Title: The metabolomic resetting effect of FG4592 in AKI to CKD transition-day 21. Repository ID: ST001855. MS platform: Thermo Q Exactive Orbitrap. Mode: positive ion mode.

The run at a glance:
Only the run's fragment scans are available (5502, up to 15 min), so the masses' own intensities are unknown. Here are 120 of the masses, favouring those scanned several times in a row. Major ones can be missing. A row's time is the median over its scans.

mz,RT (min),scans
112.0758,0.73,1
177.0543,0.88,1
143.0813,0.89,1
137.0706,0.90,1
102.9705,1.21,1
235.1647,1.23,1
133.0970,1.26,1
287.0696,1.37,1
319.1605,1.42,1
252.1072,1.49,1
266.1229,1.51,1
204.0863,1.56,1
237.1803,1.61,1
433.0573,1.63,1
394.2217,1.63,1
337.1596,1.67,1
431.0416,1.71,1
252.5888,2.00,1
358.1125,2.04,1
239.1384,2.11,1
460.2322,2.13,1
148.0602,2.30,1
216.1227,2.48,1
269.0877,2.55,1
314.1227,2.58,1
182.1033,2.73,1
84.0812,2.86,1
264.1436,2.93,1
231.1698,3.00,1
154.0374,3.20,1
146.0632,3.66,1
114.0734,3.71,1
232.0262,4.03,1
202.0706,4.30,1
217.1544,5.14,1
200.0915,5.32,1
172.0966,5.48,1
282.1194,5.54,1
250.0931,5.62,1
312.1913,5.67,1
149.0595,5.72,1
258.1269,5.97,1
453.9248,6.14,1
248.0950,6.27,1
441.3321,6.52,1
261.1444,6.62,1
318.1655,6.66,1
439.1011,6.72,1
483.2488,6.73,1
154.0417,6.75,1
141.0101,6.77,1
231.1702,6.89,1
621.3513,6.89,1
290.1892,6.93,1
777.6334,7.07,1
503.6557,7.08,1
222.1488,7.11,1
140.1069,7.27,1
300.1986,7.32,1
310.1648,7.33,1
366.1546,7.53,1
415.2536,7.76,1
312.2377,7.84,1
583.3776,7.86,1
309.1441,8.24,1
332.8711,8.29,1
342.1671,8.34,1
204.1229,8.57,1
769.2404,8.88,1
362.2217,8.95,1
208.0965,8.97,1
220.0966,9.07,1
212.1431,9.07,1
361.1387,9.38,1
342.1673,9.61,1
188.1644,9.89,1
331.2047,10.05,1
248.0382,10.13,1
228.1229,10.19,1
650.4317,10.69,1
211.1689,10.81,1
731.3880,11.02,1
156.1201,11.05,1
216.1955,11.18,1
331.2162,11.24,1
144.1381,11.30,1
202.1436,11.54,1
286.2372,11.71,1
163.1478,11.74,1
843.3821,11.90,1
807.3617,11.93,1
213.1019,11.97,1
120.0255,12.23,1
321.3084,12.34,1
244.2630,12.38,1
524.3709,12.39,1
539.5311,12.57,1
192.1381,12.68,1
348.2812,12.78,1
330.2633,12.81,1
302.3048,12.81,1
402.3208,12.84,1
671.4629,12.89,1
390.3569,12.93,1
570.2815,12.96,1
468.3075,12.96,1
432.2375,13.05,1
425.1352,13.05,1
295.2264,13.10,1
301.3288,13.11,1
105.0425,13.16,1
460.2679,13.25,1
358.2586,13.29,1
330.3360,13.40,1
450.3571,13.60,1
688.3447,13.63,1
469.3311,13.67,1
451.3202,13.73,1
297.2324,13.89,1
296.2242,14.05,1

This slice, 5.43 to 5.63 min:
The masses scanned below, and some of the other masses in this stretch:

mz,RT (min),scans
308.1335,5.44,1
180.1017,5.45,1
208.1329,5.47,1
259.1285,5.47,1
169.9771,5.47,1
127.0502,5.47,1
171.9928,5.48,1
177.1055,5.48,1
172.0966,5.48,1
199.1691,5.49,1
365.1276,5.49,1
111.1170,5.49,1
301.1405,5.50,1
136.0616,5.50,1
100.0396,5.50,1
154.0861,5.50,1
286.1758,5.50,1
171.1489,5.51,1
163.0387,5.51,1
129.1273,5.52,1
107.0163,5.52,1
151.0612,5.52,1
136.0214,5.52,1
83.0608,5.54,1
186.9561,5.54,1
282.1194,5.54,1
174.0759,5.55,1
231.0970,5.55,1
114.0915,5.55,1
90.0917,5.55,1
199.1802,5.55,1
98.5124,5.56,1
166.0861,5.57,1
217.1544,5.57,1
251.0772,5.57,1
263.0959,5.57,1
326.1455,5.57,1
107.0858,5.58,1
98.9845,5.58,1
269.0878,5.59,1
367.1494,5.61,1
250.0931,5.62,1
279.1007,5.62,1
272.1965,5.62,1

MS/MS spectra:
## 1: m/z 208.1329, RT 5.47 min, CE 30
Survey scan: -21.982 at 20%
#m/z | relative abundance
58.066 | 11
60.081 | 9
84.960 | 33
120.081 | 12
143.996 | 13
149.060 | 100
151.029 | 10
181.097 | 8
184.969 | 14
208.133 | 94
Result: Composition C12H18NO2+; not identified further. (p = 1.00).
Fragment ions: 208.133 C12H18NO2+ (precursor) | 149.060 C9H9O2+ (C3H9N lost) | 120.081 C8H10N+ (C4H8O2 lost) | 60.081 C3H10N+ (C9H8O2 lost) | 58.066 C3H8N+ (C9H10O2 lost)

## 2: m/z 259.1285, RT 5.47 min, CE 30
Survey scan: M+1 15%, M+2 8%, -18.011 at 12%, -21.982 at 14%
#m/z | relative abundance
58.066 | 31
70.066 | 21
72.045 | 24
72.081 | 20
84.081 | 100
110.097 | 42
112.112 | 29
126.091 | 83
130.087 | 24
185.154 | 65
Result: C11H19N2O5+; most likely C11H18N2O5 as [M+H]+. No structure assigned. (p = 0.90). Class: Carboxylic acids and derivatives.
Fragment ions: 130.087 C6H12NO2+ (C5H7NO3 lost) | 126.091 C7H12NO+ (C4H7NO4 lost) | 112.112 C7H14N+ (C4H5NO5 lost) | 110.097 C7H12N+ (C4H7NO5 lost) | 84.081 C5H10N+ (C6H9NO5 lost) | 72.081 C4H10N+ (C7H9NO5 lost) | 72.045 C3H6NO+ (C8H13NO4 lost) | 70.066 C4H8N+ (C7H11NO5 lost) | 58.066 C3H8N+

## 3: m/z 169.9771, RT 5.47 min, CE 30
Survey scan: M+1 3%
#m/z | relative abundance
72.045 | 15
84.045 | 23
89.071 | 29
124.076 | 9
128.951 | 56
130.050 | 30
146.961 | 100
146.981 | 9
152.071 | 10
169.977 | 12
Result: Probably not a sample metabolite as such: iron adduct ion, FeC4H6N2O2+. (p = 0.97)

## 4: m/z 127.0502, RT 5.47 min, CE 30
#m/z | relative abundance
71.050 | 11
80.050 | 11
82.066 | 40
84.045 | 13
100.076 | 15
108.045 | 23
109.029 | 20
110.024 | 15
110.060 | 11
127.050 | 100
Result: C5H7N2O2+; most likely C5H6N2O2 as [M+H]+. No structure assigned. The spectrum may be mixed.

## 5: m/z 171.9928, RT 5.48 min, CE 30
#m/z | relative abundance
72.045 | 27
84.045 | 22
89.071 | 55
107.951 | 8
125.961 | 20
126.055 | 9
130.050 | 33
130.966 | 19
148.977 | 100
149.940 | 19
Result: Unassigned. The spectrum may be mixed.

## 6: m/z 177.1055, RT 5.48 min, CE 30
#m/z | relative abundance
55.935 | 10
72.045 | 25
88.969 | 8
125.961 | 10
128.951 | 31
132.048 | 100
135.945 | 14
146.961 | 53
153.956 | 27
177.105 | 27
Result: Mass differences fit C2H7N to 132.048. Low-mass fragments fit 72.045 C3H6NO+. The spectrum may be mixed.

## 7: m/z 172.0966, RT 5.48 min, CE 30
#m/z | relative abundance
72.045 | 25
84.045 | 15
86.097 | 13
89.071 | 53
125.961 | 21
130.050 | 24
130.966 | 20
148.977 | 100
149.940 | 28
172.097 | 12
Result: Ion formula probably C8H14NO3+. This ion alone may not settle the call. Much of the strong signal is not assigned to this ion. The spectrum may be mixed.

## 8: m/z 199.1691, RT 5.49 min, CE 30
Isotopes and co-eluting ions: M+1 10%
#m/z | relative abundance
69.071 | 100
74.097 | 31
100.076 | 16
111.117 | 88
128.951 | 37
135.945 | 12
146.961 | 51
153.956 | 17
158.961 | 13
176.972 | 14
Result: Composition C12H23O2+; not identified further.

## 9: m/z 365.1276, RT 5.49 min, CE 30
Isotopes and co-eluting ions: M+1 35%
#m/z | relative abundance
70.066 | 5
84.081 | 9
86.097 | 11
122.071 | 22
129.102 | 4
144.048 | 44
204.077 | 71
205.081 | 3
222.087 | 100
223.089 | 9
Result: Ranked ion formulas (unconfirmed): C16H21N4O4S+, score 0.64. If right, neutral C16H20N4O4S, [M+H]+. Under C16H21N4O4S+: assigned product ions: 222.087 C10H12N3O3+, 204.077 C10H10N3O2+, 144.048 C6H10NOS+, 122.071 C6H8N3+, 86.097 C5H12N+, 84.081 C5H10N+, 70.066 C4H8N+.

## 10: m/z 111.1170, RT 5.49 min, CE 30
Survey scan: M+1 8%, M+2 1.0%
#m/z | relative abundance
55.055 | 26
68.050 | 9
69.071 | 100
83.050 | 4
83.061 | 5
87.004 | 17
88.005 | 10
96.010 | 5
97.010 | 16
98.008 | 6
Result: Ion formula probably C8H15+. (p = 0.83).
Fragment ions: 69.071 C5H9+ (C3H6 lost) | 55.055 C4H7+ (C4H8 lost)

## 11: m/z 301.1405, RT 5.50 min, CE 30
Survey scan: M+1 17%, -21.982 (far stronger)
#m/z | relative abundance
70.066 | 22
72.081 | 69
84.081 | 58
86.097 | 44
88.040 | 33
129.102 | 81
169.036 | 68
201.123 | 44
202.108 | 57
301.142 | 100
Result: Low-mass fragments fit 129.102 C6H13N2O+, 88.040 C3H6NO2+, 86.097 C5H12N+, 84.081 C5H10N+, 72.081 C4H10N+, 70.066 C4H8N+. Commonly read as 86.097 (leucine or isoleucine immonium), 84.081 (lysine or pipecolate immonium), 70.066 (proline immonium), though other structures fit.

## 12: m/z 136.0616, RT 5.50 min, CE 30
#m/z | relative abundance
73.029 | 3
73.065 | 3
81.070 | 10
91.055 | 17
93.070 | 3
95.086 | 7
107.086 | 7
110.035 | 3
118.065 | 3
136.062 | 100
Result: Ion formula probably C5H6N5+. The spectrum may be mixed.

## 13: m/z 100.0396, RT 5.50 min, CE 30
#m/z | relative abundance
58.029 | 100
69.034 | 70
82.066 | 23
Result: Ion formula probably C4H6NO2+. (p = 0.63) The spectrum may be mixed.
Fragment ions: 58.029 C2H4NO+ (C2H2O lost)

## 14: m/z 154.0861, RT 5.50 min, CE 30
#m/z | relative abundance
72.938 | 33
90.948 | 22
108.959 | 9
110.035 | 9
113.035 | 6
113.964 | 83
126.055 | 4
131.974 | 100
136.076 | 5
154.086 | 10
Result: Ion formula probably C8H12NO2+. Much of the strong signal is not assigned to this ion. The spectrum may be mixed.

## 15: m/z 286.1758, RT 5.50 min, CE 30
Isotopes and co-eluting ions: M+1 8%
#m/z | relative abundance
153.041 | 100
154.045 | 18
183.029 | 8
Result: Ion formula probably C13H24N3O4+. This ion alone may not settle the call.

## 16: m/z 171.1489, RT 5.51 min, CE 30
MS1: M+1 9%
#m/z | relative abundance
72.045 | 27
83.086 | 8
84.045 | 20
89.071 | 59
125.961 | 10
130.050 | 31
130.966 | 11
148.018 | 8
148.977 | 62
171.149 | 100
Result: Ion formula probably C9H19N2O+.

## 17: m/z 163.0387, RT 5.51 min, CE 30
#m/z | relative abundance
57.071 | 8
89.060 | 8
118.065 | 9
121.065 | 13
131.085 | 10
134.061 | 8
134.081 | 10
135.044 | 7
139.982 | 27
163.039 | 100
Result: Composition C9H7O3+; not identified further. This ion alone may not settle the call. The spectrum may be mixed.

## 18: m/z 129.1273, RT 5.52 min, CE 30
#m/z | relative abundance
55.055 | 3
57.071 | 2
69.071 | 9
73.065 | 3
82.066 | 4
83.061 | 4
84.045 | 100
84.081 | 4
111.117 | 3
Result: Ion formula probably C8H17O+. This ion alone may not settle the call. Much of the strong signal is not assigned to this ion. The spectrum may be mixed.

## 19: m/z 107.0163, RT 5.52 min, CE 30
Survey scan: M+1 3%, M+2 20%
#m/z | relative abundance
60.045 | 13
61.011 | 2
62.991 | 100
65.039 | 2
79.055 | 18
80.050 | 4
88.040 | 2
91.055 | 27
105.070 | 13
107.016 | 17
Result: Not annotated.

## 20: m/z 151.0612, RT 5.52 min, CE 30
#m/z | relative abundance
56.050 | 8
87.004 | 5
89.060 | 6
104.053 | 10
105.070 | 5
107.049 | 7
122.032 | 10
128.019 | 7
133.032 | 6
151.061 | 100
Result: Ion formula probably C6H7N4O+. This spectrum alone may not be enough to confirm it. The spectrum may be mixed.

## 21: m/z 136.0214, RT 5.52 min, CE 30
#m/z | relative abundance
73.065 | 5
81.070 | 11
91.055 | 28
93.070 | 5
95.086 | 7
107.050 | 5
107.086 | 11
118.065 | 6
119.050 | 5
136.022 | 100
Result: Ion formula probably C7H6NS+. This spectrum alone may not be enough to confirm it. The spectrum may be mixed.

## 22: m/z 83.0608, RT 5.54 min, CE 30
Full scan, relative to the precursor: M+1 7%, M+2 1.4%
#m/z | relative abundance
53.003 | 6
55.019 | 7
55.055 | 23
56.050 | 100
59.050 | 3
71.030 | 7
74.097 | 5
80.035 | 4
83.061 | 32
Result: Mass differences fit HCN to 56.050.

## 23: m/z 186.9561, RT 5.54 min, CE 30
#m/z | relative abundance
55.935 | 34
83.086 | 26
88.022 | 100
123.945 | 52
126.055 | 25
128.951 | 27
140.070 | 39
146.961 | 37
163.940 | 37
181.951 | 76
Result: Probably not a sample metabolite as such: iron adduct ion, FeC4H5NO4+. (p = 0.93) The spectrum may be mixed.

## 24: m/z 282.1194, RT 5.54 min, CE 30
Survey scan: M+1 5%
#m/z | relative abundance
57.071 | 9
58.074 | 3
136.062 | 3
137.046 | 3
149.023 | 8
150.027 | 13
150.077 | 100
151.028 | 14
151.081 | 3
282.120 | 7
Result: Composition C11H16N5O4+; not identified further. (p = 1.00). Class: Purine nucleosides.
Fragment ions: 282.120 C11H16N5O4+ (precursor) | 150.077 C6H8N5+ (C5H8O4 lost) | 149.023 C8H5O3+ (C3H11N5O lost) | 57.071 C4H9+

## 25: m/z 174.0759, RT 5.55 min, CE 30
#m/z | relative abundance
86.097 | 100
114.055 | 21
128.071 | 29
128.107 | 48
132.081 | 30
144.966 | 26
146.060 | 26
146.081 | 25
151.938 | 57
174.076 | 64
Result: C7H12NO4+; most likely C7H11NO4 as [M+H]+. No structure assigned. (p = 0.75) The spectrum may be mixed.
Fragment ions: 174.076 C7H12NO4+ (precursor) | 146.081 C6H12NO3+ (CO lost) | 128.071 C6H10NO2+ (CH2O2 lost) | 114.055 C5H8NO2+ (C2H4O2 lost) | 86.097 C5H12N+ (C2O4 lost)

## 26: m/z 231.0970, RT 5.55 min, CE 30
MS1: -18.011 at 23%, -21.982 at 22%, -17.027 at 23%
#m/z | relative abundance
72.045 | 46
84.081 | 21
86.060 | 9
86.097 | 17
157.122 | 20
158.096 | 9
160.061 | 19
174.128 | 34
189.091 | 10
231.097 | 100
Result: Ion formula probably C9H15N2O5+. This spectrum alone may not be enough to confirm it. (p = 0.60).
Fragment ions: 231.097 C9H15N2O5+ (precursor) | 160.061 C6H10NO4+ (C3H5NO lost) | 86.097 C5H12N+ (C4H3NO5 lost) | 86.060 C4H8NO+ (C5H7NO4 lost) | 84.081 C5H10N+ (C4H5NO5 lost) | 72.045 C3H6NO+ (C6H9NO4 lost)
Possible structures for C9H14N2O5 [M+H]+ (probability): H-Pro-Asp-OH, O=C(O)CC(NC(=O)C1CCCN1)C(=O)O (0.14) | Aspartyl-proline, NC(CC(=O)O)C(=O)N1CCCC1C(=O)O (0.04) | not listed (0.82)

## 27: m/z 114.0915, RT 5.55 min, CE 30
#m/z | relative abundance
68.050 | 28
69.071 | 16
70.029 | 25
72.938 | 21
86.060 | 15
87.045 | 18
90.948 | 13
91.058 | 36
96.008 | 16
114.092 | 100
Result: C6H12NO+; most likely C6H11NO as [M+H]+. No structure assigned. The spectrum may be mixed.

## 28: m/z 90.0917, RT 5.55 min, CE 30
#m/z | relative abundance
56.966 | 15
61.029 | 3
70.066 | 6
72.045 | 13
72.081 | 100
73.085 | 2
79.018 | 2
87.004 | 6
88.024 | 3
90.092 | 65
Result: [M+H]+ of C4H11NO; best candidate, uncertain: Dimethylethanolamine, CN(C)CCO. (p = 0.57) Class: Organonitrogen compounds. The spectrum may be mixed.
Fragment ions: 90.092 C4H12NO+ (precursor) | 72.081 C4H10N+ (H2O lost)
Possible structures for C4H11NO [M+H]+ (probability): Dimethylethanolamine, CN(C)CCO (0.57) | not listed (0.43)

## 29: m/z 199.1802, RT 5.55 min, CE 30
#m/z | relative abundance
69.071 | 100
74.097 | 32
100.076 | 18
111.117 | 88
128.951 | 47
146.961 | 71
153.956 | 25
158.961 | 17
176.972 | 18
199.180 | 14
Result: C11H23N2O+; most likely C11H22N2O as [M+H]+. No structure assigned. (p = 0.76) The spectrum may be mixed.
Fragment ions: 199.180 C11H23N2O+ (precursor) | 111.117 C8H15+ (C3H8N2O lost) | 100.076 C5H10NO+ (C6H13N lost) | 74.097 C4H12N+ (C7H11NO lost) | 69.071 C5H9+ (C6H14N2O lost)

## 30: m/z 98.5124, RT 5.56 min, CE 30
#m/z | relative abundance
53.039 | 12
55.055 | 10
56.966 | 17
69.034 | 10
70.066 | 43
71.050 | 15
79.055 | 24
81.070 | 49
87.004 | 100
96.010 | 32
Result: Unassigned.

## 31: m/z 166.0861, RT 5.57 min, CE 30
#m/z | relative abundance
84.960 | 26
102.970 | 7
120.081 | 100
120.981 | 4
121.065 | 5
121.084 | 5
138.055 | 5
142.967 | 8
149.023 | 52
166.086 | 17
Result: [M+H]+ of C9H11NO2, probably Phenylalanine, NC(Cc1ccccc1)C(=O)O. (p = 0.86) The spectrum may be mixed.
Fragment ions: 166.086 C9H12NO2+ (precursor) | 138.055 C7H8NO2+ (C2H4 lost) | 121.065 C8H9O+ (CH3NO lost) | 120.081 C8H10N+ phenylalanine immonium
Possible structures for C9H11NO2 [M+H]+ (probability): Phenylalanine, NC(Cc1ccccc1)C(=O)O (0.86) | not listed (0.14)

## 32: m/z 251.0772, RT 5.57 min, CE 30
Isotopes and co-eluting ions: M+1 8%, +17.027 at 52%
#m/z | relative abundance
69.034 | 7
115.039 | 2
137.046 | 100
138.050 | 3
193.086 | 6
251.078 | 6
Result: C10H11N4O4+; most likely C10H10N4O4 as [M+H]+. No structure assigned. (p = 0.73).
Fragment ions: 251.078 C10H11N4O4+ (precursor) | 137.046 C5H5N4O+ (C5H6O3 lost) | 69.034 C4H5O+ (C6H6N4O3 lost)
Possible structures (probability): O=C(O)C1CCC(n2cnc3c(=O)[nH]cnc32)O1 as [M+H]+ (in silico) (0.06) | Inosine, O=c1nc[nH]c2c1ncn2C1OC(CO)C(O)C1O as [M+H-H2O]+ (0.05) | not listed (0.89)

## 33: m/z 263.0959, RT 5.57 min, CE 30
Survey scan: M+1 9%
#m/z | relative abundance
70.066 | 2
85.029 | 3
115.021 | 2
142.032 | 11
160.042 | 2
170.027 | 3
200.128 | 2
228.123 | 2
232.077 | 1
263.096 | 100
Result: Low-mass fragments fit 85.029 C4H5O2+, 70.066 C4H8N+. Commonly read as 70.066 (proline immonium), though other structures fit. Ranked ion formulas (unconfirmed): C12H15N4OS+, score 0.32.

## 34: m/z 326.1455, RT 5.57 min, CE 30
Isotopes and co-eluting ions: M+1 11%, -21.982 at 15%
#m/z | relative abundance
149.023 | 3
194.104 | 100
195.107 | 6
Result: C13H20N5O5+; most likely C13H19N5O5 as [M+H]+. No structure assigned. (p = 0.85). Class: Purine nucleosides.
Fragment ions: 194.104 C8H12N5O+ (C5H8O4 lost)
Possible structures for C13H19N5O5 [M+H]+ (probability): OCCCNc1ncnc2c1ncn2C1OC(CO)C(O)C1O (0.12) | CC(CO)Nc1ncnc2c1ncn2C1OC(CO)C(O)C1O (0.11) | CC(O)CNc1ncnc2c1ncn2C1OC(CO)C(O)C1O (0.04) | not listed (0.73)

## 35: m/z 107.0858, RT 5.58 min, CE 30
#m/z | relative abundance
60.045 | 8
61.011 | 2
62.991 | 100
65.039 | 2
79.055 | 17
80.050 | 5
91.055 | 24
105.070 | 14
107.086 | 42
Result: Composition C8H11+; not identified further. Possibly formed in the source. The spectrum may be mixed.

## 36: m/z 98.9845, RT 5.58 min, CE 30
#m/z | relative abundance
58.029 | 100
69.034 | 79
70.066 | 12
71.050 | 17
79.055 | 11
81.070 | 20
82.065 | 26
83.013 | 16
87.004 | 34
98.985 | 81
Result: No confident match or formula. The spectrum may be mixed.

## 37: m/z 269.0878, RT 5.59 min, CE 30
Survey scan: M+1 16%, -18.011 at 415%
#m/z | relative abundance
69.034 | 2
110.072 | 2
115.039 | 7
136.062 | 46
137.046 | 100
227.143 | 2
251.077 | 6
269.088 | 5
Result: [M+H]+ of C10H12N4O5; probably Inosine, O=c1nc[nH]c2c1ncn2C1OC(CO)C(O)C1O or a near isomer. (p = 0.84). Class: Purine nucleosides.
Fragment ions: 269.088 C10H13N4O5+ (precursor) | 251.077 C10H11N4O4+ (H2O lost) | 137.046 C5H5N4O+ (C5H8O4 lost) | 115.039 C5H7O3+ (C5H6N4O2 lost)
Possible structures for C10H12N4O5 [M+H]+ (probability): Inosine, O=c1nc[nH]c2c1ncn2C1OC(CO)C(O)C1O (0.45) | not listed (0.55)

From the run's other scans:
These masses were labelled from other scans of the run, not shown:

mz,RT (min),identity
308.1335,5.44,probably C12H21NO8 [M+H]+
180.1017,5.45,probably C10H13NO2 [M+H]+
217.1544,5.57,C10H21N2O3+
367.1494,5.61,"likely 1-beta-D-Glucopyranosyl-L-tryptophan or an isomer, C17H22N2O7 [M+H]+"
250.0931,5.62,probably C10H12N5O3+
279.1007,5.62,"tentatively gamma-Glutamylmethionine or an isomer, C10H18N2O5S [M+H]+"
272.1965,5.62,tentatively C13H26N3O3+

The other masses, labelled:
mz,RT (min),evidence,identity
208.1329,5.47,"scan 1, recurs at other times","C12H18NO2+ (perhaps background, or a peak's tail)"
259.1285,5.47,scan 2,probably C11H18N2O5 [M+H]+
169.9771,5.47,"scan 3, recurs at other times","probably an iron adduct ion (perhaps background, or a peak's tail)"
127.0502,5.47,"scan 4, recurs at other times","probably C5H6N2O2 [M+H]+ (the spectrum may be mixed) (perhaps background, or a peak's tail)"
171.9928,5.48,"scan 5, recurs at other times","no label (perhaps background, or a peak's tail)"
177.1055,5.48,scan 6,no label
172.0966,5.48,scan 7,tentatively C8H14NO3+ (the spectrum may be mixed)
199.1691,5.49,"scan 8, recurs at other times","probably C12H23O2+ (perhaps background, or a peak's tail)"
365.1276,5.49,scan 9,no label
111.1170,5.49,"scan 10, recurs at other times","tentatively C8H15+ (perhaps background, or a peak's tail)"
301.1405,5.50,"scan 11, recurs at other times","no label (perhaps background, or a peak's tail)"
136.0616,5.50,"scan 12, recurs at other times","tentatively C5H6N5+ (the spectrum may be mixed) (perhaps background, or a peak's tail)"
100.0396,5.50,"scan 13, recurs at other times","tentatively C4H6NO2+ (the spectrum may be mixed) (perhaps background, or a peak's tail)"
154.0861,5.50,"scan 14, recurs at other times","tentatively C8H12NO2+ (the spectrum may be mixed) (perhaps background, or a peak's tail)"
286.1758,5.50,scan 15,tentatively C13H24N3O4+
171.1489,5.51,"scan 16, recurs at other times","tentatively C9H19N2O+ (perhaps background, or a peak's tail)"
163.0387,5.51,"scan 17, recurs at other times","probably C9H7O3+ (the spectrum may be mixed) (perhaps background, or a peak's tail)"
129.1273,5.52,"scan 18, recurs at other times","tentatively C8H17O+ (the spectrum may be mixed) (perhaps background, or a peak's tail)"
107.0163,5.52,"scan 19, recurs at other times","no label (perhaps background, or a peak's tail)"
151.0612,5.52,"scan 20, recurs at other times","tentatively C6H7N4O+ (the spectrum may be mixed) (perhaps background, or a peak's tail)"
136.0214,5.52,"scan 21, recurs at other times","tentatively C7H6NS+ (the spectrum may be mixed) (perhaps background, or a peak's tail)"
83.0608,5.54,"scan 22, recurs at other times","no label (perhaps background, or a peak's tail)"
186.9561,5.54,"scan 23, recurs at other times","probably an iron adduct ion (perhaps background, or a peak's tail)"
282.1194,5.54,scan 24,C11H16N5O4+
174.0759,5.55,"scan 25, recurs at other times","probably C7H11NO4 [M+H]+ (the spectrum may be mixed) (perhaps background, or a peak's tail)"
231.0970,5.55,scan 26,tentatively C9H15N2O5+
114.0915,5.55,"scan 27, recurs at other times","probably C6H11NO [M+H]+ (the spectrum may be mixed) (perhaps background, or a peak's tail)"
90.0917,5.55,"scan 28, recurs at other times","tentatively Dimethylethanolamine, C4H11NO [M+H]+ (the spectrum may be mixed) (perhaps background, or a peak's tail)"
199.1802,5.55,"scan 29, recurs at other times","probably C11H22N2O [M+H]+ (the spectrum may be mixed) (perhaps background, or a peak's tail)"
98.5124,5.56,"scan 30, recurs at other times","no label (perhaps background, or a peak's tail)"
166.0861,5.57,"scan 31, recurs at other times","likely Phenylalanine, C9H11NO2 [M+H]+ (the spectrum may be mixed) (perhaps background, or a peak's tail)"
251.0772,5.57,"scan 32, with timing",probably [M+H-H2O]+ of the molecule that gives 269.0878 (likely Inosine or an isomer)
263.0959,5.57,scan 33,no label
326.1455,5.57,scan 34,probably C13H19N5O5 [M+H]+
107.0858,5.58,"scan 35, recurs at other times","probably C8H11+ (the spectrum may be mixed) (perhaps background, or a peak's tail)"
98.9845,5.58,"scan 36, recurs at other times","no label (perhaps background, or a peak's tail)"
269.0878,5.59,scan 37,"likely Inosine or an isomer, C10H12N4O5 [M+H]+"

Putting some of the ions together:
- At 5.59 min, 2 masses probably come from one molecule, likely Inosine or an isomer (C10H12N4O5): 269.0878 [M+H]+ and 251.0772 [M+H-H2O]+.